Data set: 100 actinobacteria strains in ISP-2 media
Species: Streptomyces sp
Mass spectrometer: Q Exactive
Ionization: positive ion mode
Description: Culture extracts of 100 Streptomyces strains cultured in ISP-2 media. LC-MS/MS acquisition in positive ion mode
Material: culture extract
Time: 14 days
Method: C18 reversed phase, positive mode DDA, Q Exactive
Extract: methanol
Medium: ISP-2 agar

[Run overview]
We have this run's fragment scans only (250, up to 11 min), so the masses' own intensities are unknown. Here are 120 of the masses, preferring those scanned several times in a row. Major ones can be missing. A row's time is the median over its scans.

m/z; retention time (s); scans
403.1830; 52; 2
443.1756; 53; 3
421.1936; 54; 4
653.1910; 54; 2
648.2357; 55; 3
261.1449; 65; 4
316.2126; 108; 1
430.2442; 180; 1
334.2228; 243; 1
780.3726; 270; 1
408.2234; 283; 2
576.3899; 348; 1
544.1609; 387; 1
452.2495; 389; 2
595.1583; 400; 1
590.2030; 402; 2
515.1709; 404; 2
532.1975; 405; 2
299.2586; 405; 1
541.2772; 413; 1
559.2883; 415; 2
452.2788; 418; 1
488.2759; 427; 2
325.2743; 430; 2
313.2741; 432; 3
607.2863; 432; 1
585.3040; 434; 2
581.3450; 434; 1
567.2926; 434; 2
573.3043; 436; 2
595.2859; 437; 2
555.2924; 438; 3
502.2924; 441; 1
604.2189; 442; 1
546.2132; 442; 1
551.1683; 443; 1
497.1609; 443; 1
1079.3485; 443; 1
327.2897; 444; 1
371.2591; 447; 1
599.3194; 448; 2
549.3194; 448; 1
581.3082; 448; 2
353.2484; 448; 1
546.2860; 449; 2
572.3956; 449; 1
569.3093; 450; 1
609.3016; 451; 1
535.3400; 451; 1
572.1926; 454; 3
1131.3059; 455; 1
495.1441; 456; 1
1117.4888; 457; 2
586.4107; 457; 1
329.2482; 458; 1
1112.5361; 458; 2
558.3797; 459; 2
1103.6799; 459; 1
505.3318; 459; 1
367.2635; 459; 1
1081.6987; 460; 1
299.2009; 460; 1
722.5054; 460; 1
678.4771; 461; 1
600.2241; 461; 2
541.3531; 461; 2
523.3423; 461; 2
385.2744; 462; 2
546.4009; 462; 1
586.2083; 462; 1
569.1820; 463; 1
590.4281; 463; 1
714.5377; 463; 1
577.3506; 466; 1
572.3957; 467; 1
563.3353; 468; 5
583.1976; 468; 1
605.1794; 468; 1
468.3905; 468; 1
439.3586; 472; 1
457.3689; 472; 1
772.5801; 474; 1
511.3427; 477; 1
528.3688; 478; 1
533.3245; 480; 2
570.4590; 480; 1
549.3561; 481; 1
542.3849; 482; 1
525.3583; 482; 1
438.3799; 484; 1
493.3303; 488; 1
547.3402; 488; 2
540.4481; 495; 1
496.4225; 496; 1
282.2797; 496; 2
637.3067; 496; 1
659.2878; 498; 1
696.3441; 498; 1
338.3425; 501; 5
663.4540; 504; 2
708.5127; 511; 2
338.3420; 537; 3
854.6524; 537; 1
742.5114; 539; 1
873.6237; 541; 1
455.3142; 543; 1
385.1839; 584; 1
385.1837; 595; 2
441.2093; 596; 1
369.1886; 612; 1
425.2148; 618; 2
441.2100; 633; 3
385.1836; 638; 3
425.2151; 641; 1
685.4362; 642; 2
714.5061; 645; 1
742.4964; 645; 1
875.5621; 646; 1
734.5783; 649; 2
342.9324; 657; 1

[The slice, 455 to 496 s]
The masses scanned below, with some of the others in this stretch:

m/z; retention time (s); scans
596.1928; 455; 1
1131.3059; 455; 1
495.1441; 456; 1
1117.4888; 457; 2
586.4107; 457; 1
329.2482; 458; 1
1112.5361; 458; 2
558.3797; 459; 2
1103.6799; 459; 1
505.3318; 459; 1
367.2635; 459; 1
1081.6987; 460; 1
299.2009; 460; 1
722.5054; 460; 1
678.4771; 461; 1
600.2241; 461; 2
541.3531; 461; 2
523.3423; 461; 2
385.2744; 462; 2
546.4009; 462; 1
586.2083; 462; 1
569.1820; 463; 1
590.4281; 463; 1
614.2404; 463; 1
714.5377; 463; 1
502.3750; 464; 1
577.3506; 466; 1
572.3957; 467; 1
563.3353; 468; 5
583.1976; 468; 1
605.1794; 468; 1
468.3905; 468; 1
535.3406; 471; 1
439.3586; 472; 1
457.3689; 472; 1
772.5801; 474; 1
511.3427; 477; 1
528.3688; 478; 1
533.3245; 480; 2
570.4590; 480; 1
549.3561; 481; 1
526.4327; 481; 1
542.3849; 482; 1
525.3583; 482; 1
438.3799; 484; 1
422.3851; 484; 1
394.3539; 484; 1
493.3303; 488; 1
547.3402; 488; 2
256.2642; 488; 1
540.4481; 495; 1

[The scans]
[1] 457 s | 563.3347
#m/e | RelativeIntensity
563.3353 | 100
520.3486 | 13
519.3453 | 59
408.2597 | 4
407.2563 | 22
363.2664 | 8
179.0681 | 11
Tentatively Leptomycin, CCC(C=CC1OC(=O)C=CC1C)=CC(C)CC=CC(C)=CC(C)C(=O)C(C)C(O)C(C)CC(C)=CC(=O)O (C33H48O6, [M+Na]+).
Possible structures for C33H48O6 [M+Na]+ (probability):
Leptomycin, CCC(C=CC1OC(=O)C=CC1C)=CC(C)CC=CC(C)=CC(C)C(=O)C(C)C(O)C(C)CC(C)=CC(=O)O, p=57%
none of these, p=43%
Peaks:
179.0681: C8H12NaO3+
519.3453: C32H48NaO4+ loss of CO2
563.3353: C33H48NaO6+ precursor

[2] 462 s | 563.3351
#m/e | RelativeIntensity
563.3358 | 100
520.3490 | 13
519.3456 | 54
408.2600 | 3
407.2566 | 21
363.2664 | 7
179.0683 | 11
Tentatively Leptomycin, CCC(C=CC1OC(=O)C=CC1C)=CC(C)CC=CC(C)=CC(C)C(=O)C(C)C(O)C(C)CC(C)=CC(=O)O (C33H48O6, [M+Na]+).
Possible structures for C33H48O6 [M+Na]+ (probability):
Leptomycin, CCC(C=CC1OC(=O)C=CC1C)=CC(C)CC=CC(C)=CC(C)C(=O)C(C)C(O)C(C)CC(C)=CC(=O)O, p=57%
none of these, p=43%
Peaks:
179.0683: C8H12NaO3+
519.3456: C32H48NaO4+ loss of CO2
563.3358: C33H48NaO6+ precursor

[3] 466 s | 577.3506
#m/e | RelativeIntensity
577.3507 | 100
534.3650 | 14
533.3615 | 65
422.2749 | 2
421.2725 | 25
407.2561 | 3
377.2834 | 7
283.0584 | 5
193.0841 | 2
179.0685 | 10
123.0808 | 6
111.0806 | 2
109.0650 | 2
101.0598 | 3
Best ion formula, uncertain: C34H50NaO6+.
Peaks:
101.0598: C5H9O2+
179.0685: C8H12NaO3+
283.0584: C14H12NaO5+
533.3615: C33H50NaO4+ loss of CO2
577.3507: C34H50NaO6+ precursor

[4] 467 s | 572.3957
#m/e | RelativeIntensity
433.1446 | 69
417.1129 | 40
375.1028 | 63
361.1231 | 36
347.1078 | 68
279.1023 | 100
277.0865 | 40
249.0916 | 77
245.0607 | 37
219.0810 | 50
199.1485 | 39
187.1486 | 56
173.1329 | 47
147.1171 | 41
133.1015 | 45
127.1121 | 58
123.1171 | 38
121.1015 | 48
By mass alone: 173.1329 C13H17+, 147.1171 C11H15+, 133.1015 C10H13+, 127.1121 C8H15O+, 123.1171 C9H15+, 121.1015 C9H13+. No formula scored well. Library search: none.

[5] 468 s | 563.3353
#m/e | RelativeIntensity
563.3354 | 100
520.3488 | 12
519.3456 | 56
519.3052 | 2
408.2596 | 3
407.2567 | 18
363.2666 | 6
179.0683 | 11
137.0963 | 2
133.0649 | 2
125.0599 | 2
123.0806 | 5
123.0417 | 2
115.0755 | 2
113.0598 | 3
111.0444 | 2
Tentatively Leptomycin, CCC(C=CC1OC(=O)C=CC1C)=CC(C)CC=CC(C)=CC(C)C(=O)C(C)C(O)C(C)CC(C)=CC(=O)O (C33H48O6, [M+Na]+).
Possible structures for C33H48O6 [M+Na]+ (probability):
Leptomycin, CCC(C=CC1OC(=O)C=CC1C)=CC(C)CC=CC(C)=CC(C)C(=O)C(C)C(O)C(C)CC(C)=CC(=O)O, p=55%
none of these, p=45%
Peaks:
113.0598: C6H9O2+
137.0963: C9H13O+
179.0683: C8H12NaO3+
519.3456: C32H48NaO4+ loss of CO2
563.3354: C33H48NaO6+ precursor

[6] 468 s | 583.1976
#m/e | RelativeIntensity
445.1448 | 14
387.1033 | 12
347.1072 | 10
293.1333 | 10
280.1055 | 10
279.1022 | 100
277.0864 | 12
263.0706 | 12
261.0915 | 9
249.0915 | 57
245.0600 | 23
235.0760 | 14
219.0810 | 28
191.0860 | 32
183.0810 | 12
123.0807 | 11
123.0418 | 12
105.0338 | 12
Ranked ion formulas (unconfirmed): C22H35N2O16+, score 0.59. Under C22H35N2O16+: fragments: 445.1448 C18H25N2O11+, 387.1033 C15H19N2O10+, 347.1072 C13H19N2O9+, 293.1333 C11H21N2O7+, 279.1022 C18H15O3+, 263.0706 C17H11O3+, 249.0915 C17H13O2+, 245.0600 C17H9O2+, 235.0760 C16H11O2+, 219.0810 C16H11O+, 191.0860 C15H11+, 183.0810 C13H11O+, 105.0338 C7H5O+. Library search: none.

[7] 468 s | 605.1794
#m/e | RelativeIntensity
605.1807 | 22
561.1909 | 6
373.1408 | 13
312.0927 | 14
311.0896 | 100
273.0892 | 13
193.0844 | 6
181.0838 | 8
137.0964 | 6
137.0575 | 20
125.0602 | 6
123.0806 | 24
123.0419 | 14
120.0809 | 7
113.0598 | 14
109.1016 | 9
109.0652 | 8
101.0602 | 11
By mass alone: 137.0964 C9H13O+, 125.0602 C7H9O2+, 120.0809 C8H10N+, 113.0598 C6H9O2+, 109.1016 C8H13+, 109.0652 C7H9O+, 101.0602 C5H9O2+. No formula scored well. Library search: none.

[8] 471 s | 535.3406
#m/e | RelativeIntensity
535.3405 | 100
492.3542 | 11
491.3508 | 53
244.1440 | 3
Best ion formula, uncertain: C32H48NaO5+.
Possible structures for C32H48O5 [M+Na]+ (probability):
C=C1CCC2(C(=O)O)CCC3(C)C(=CCC4C5(C)CCC(OC(C)=O)C(C)(C)C5CCC43C)C2C1(C)O, p=14%
none of these, p=86%
Peaks:
491.3508: C31H48NaO3+ loss of CO2
535.3405: C32H48NaO5+ precursor

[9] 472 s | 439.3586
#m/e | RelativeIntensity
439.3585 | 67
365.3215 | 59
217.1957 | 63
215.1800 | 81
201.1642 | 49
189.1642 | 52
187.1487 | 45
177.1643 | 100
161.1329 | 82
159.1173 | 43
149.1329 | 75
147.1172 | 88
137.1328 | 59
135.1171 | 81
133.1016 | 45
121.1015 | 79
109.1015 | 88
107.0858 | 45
Level 4: C30H47O2+.
Peaks:
107.0858: C8H11+
109.1015: C8H13+
121.1015: C9H13+
133.1016: C10H13+
135.1171: C10H15+
137.1328: C10H17+
147.1172: C11H15+
149.1329: C11H17+
159.1173: C12H15+
161.1329: C12H17+
177.1643: C13H21+
187.1487: C14H19+
189.1642: C14H21+
201.1642: C15H21+
215.1800: C16H23+
217.1957: C16H25+
365.3215: C27H41+ loss of C3H6O2
439.3585: C30H47O2+ precursor

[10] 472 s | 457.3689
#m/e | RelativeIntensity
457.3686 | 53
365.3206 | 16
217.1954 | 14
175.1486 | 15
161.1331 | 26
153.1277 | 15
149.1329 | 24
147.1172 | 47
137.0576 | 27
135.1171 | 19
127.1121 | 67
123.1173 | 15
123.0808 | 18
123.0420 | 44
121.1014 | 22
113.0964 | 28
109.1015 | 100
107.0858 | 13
Ion formula C30H49O3+; adduct and structure open.
Peaks:
107.0858: C8H11+
109.1015: C8H13+
113.0964: C7H13O+
121.1014: C9H13+
123.1173: C9H15+
127.1121: C8H15O+
135.1171: C10H15+
147.1172: C11H15+
149.1329: C11H17+
153.1277: C10H17O+
161.1331: C12H17+
175.1486: C13H19+
217.1954: C16H25+
365.3206: C27H41+ loss of C3H8O3
457.3686: C30H49O3+ precursor

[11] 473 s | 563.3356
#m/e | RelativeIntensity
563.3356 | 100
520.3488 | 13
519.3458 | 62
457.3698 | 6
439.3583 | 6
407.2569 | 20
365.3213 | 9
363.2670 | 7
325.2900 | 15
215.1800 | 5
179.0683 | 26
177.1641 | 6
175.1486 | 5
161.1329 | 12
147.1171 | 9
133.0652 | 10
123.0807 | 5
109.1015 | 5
Best ion formula, uncertain: C33H48NaO6+.
Possible structures for C33H48O6 [M+Na]+ (probability):
Leptomycin, CCC(C=CC1OC(=O)C=CC1C)=CC(C)CC=CC(C)=CC(C)C(=O)C(C)C(O)C(C)CC(C)=CC(=O)O, p=39%
none of these, p=61%
Peaks:
109.1015: C8H13+
133.0652: C9H9O+
147.1171: C11H15+
161.1329: C12H17+
175.1486: C13H19+
177.1641: C13H21+
179.0683: C8H12NaO3+
215.1800: C16H23+
325.2900: C24H37+
365.3213: C27H41+
439.3583: C30H47O2+
519.3458: C32H48NaO4+ loss of CO2
563.3356: C33H48NaO6+ precursor

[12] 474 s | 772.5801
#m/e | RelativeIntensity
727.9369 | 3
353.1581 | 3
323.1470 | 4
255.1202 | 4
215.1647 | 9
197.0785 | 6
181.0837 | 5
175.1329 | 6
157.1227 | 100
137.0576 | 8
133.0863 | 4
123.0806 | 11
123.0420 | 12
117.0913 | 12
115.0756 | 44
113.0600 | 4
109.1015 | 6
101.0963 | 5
Best ion formula, uncertain: C39H82NO13+.
Possible structures for C39H78O13 [M+NH4]+ (probability):
C=CCOCC(C)OCC(C)OCC(C)OCC(C)OCC(C)OCC(C)OCC(C)OCC(C)OCC(C)OCC(C)OCC(C)OCC(C)O (in silico), p=9%
C=CCOC(C)COC(C)COC(C)COC(C)COC(C)COC(C)COC(C)COC(C)COC(C)COC(C)COC(C)COC(C)CO (in silico), p=4%
none of these, p=87%
Peaks:
101.0963: C6H13O+
109.1015: C8H13+
113.0600: C6H9O2+
115.0756: C6H11O2+
117.0913: C6H13O2+
133.0863: C6H13O3+
157.1227: C9H17O2+
175.1329: C9H19O3+
215.1647: C12H23O3+

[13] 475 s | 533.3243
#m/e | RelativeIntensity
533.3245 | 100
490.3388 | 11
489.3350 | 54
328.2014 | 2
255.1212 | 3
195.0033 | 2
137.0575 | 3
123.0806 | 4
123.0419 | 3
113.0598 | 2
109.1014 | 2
Best ion formula, uncertain: C32H46NaO5+.
Peaks:
113.0598: C6H9O2+
137.0575: C6H10NaO2+
255.1212: C11H20NaO5+
489.3350: C31H46NaO3+ loss of CO2
533.3245: C32H46NaO5+ precursor

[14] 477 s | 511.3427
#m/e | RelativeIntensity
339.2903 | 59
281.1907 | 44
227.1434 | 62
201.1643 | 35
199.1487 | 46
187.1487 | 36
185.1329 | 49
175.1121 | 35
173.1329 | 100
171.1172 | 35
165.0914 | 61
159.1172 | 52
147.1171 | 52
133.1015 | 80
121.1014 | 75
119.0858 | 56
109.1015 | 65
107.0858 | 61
Best ion formula, uncertain: C32H47O5+.
Peaks:
107.0858: C8H11+
109.1015: C8H13+
119.0858: C9H11+
121.1014: C9H13+
133.1015: C10H13+
147.1171: C11H15+
159.1172: C12H15+
165.0914: C10H13O2+
171.1172: C13H15+
173.1329: C13H17+
175.1121: C12H15O+
185.1329: C14H17+
187.1487: C14H19+
199.1487: C15H19+
201.1643: C15H21+
227.1434: C16H19O+
281.1907: C20H25O+
339.2903: C21H39O3+

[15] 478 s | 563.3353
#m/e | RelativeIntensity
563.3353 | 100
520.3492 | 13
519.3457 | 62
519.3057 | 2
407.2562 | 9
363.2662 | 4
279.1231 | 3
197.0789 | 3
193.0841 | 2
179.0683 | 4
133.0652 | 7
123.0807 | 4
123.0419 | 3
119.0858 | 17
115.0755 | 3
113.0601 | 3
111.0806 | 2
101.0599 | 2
Tentatively Leptomycin, CCC(C=CC1OC(=O)C=CC1C)=CC(C)CC=CC(C)=CC(C)C(=O)C(C)C(O)C(C)CC(C)=CC(=O)O (C33H48O6, [M+Na]+).
Possible structures for C33H48O6 [M+Na]+ (probability):
Leptomycin, CCC(C=CC1OC(=O)C=CC1C)=CC(C)CC=CC(C)=CC(C)C(=O)C(C)C(O)C(C)CC(C)=CC(=O)O, p=53%
none of these, p=47%
Peaks:
113.0601: C6H9O2+
115.0755: C6H11O2+
119.0858: C9H11+
133.0652: C9H9O+
179.0683: C8H12NaO3+
197.0789: C8H14NaO4+
279.1231: C15H19O5+
519.3457: C32H48NaO4+ loss of CO2
563.3353: C33H48NaO6+ precursor

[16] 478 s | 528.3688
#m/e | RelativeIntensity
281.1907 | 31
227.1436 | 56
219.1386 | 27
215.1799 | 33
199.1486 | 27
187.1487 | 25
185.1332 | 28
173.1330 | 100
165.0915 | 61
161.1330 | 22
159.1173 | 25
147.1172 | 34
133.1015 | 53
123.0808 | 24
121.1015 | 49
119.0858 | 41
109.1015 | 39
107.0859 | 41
Best ion formula, uncertain: C32H50NO5+.
Peaks:
107.0859: C8H11+
109.1015: C8H13+
119.0858: C9H11+
121.1015: C9H13+
133.1015: C10H13+
147.1172: C11H15+
159.1173: C12H15+
161.1330: C12H17+
165.0915: C10H13O2+
173.1330: C13H17+
185.1332: C14H17+
187.1487: C14H19+
199.1486: C15H19+
215.1799: C16H23+
219.1386: C14H19O2+
227.1436: C16H19O+
281.1907: C20H25O+

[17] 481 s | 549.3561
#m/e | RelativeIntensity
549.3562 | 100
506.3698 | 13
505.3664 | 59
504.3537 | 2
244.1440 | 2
Best ion formula, uncertain: C33H50NaO5+.
Possible structures for C33H50O5 [M+Na]+ (probability):
CCC(=O)OC1CC(C)(C)CC2C3=CCC4C5(C)CCC(=O)C(C)(C)C5CCC4(C)C3(C)CCC12C(=O)O, p=26%
none of these, p=74%
Peaks:
505.3664: C32H50NaO3+ loss of CO2
549.3562: C33H50NaO5+ precursor

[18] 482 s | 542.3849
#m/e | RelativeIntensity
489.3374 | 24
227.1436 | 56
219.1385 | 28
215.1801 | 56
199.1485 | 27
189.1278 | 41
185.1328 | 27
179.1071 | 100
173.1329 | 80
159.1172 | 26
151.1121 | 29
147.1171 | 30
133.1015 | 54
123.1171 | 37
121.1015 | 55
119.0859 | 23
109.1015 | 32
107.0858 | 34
Best ion formula, uncertain: C33H52NO5+. This ion alone may not settle the call.
Peaks:
107.0858: C8H11+
109.1015: C8H13+
119.0859: C9H11+
121.1015: C9H13+
123.1171: C9H15+
133.1015: C10H13+
147.1171: C11H15+
151.1121: C10H15O+
159.1172: C12H15+
173.1329: C13H17+
179.1071: C11H15O2+
185.1328: C14H17+
189.1278: C13H17O+
199.1485: C15H19+
215.1801: C16H23+
219.1385: C14H19O2+
227.1436: C16H19O+
489.3374: C33H45O3+ loss of 2 H2O + NH3

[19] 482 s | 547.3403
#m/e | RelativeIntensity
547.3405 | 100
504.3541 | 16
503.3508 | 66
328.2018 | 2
Best ion formula, uncertain: C33H48NaO5+.
Peaks:
503.3508: C32H48NaO3+ loss of CO2
547.3405: C33H48NaO5+ precursor

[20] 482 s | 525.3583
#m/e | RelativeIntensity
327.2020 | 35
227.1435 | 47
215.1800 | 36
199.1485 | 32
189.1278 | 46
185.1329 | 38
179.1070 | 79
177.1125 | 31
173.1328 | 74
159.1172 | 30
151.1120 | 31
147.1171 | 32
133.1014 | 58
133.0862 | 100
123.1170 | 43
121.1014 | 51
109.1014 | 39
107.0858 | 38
Best ion formula, uncertain: C33H49O5+.
Peaks:
107.0858: C8H11+
109.1014: C8H13+
121.1014: C9H13+
123.1170: C9H15+
133.1014: C10H13+
147.1171: C11H15+
151.1120: C10H15O+
159.1172: C12H15+
173.1328: C13H17+
179.1070: C11H15O2+
185.1329: C14H17+
189.1278: C13H17O+
199.1485: C15H19+
215.1800: C16H23+
227.1435: C16H19O+

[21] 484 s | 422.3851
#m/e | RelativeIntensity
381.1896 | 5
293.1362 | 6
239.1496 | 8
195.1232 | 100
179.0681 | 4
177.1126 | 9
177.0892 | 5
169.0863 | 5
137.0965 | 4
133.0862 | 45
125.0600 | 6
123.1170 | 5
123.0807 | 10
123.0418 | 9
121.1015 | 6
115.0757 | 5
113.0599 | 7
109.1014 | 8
C23H52NO5+; most likely C23H48O5 as [M+NH4]+. No structure assigned.
Possible structures for C23H48O5 [M+NH4]+ (probability):
2-[2-[2-(2-pentadecoxyethoxy)ethoxy]ethoxy]ethanol, CCCCCCCCCCCCCCCOCCOCCOCCOCCO, p=48%
none of these, p=52%
Peaks:
109.1014: C8H13+
113.0599: C6H9O2+
115.0757: C6H11O2+
121.1015: C9H13+
123.1170: C9H15+
125.0600: C7H9O2+
137.0965: C9H13O+
195.1232: C8H19O5+

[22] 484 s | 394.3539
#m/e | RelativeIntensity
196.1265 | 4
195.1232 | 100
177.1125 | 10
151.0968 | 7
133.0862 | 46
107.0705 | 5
C21H48NO5+; most likely C21H44O5 as [M+NH4]+. No structure assigned. Likely class: Organooxygen compounds.
Possible structures for C21H44O5 [M+NH4]+ (probability):
2-[2-[2-(2-tridecoxyethoxy)ethoxy]ethoxy]ethanol, CCCCCCCCCCCCCOCCOCCOCCOCCO, p=43%
2-[2-[2-(2-tridecan-7-yloxyethoxy)ethoxy]ethoxy]ethanol, CCCCCCC(CCCCCC)OCCOCCOCCOCCO, p=3%
CCCCCCCCCCCC(C)OCCOCCOCCOCCO (in silico), p=3%
none of these, p=51%
Peaks:
107.0705: C4H11O3+
151.0968: C6H15O4+
195.1232: C8H19O5+

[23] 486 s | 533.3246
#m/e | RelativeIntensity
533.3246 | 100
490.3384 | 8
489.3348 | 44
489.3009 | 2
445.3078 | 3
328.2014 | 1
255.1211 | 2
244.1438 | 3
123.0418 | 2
Best ion formula, uncertain: C32H46NaO5+.
Peaks:
489.3348: C31H46NaO3+ loss of CO2
533.3246: C32H46NaO5+ precursor

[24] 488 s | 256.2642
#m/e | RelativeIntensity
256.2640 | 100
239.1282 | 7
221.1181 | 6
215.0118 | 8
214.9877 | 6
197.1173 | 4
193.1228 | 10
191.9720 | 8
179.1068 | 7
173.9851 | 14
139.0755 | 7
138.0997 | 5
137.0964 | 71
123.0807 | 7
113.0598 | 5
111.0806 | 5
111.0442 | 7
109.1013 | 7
Ranked ion formulas (unconfirmed): C16H34NO+, score 0.15. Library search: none.

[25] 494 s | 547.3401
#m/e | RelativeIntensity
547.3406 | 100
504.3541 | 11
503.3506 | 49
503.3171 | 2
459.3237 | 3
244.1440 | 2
Best ion formula, uncertain: C33H48NaO5+.
Peaks:
503.3506: C32H48NaO3+ loss of CO2
547.3406: C33H48NaO5+ precursor

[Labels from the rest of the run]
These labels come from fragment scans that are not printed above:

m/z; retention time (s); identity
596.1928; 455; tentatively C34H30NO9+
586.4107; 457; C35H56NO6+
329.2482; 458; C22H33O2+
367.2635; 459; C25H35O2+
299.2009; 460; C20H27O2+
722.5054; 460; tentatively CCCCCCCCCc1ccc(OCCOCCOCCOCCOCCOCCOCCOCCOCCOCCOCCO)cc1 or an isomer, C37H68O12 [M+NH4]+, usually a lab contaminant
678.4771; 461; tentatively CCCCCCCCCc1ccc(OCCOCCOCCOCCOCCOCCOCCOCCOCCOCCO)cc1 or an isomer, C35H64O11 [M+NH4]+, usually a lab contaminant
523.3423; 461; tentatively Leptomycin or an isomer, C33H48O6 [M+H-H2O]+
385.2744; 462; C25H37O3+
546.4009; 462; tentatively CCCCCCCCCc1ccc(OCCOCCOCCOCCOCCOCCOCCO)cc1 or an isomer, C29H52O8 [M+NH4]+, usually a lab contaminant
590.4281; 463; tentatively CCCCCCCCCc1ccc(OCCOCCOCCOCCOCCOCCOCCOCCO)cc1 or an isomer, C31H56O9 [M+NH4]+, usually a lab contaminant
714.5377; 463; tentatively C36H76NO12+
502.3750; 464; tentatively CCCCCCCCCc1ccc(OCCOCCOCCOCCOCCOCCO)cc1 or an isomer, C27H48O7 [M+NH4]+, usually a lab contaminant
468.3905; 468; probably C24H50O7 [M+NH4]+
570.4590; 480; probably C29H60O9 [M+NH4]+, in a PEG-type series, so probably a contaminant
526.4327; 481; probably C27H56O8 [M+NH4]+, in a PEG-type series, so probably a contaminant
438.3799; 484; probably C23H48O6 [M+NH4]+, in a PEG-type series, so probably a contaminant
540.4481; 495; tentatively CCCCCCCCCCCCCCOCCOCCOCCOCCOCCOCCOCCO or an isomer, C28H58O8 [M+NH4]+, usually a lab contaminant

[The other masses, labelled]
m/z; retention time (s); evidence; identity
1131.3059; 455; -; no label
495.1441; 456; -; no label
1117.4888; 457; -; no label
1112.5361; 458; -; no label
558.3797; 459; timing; probably [M+NH4]+ of the molecule that gives 523.3423 (tentatively Leptomycin or an isomer)
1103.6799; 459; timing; probably [2M+Na]+ of the molecule that gives 523.3423 (tentatively Leptomycin or an isomer)
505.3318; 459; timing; probably [M+H-2H2O]+ of the molecule that gives 523.3423 (tentatively Leptomycin or an isomer)
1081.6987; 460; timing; probably [2M+H]+ of the molecule that gives 523.3423 (tentatively Leptomycin or an isomer)
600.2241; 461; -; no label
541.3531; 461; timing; probably [M+H]+ of the molecule that gives 523.3423 (tentatively Leptomycin or an isomer)
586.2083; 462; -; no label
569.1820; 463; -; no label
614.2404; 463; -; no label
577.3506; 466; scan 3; tentatively C34H50NaO6+
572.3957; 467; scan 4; no label
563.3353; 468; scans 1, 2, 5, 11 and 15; tentatively Leptomycin, C33H48O6 [M+Na]+
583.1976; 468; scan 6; no label
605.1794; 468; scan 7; no label
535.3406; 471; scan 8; tentatively C32H48NaO5+
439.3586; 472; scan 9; C30H47O2+
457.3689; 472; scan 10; C30H49O3+
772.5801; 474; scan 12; tentatively C39H82NO13+
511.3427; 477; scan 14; tentatively C32H47O5+
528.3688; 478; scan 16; tentatively C32H50NO5+
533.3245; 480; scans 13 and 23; tentatively C32H46NaO5+
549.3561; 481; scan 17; tentatively C33H50NaO5+
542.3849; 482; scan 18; tentatively C33H52NO5+
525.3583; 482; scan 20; tentatively C33H49O5+
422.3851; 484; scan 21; probably C23H48O5 [M+NH4]+
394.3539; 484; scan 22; probably C21H44O5 [M+NH4]+, in a PEG-type series, so probably a contaminant
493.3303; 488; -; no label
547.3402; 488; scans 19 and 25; tentatively C33H48NaO5+
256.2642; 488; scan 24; no label

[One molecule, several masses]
- At 461 s, 6 masses probably come from one molecule, tentatively Leptomycin or an isomer (C33H48O6): 523.3423 [M+H-H2O]+, 541.3531 [M+H]+, 558.3797 [M+NH4]+, 505.3318 [M+H-2H2O]+, 1081.6987 [2M+H]+ and 1103.6799 [2M+Na]+.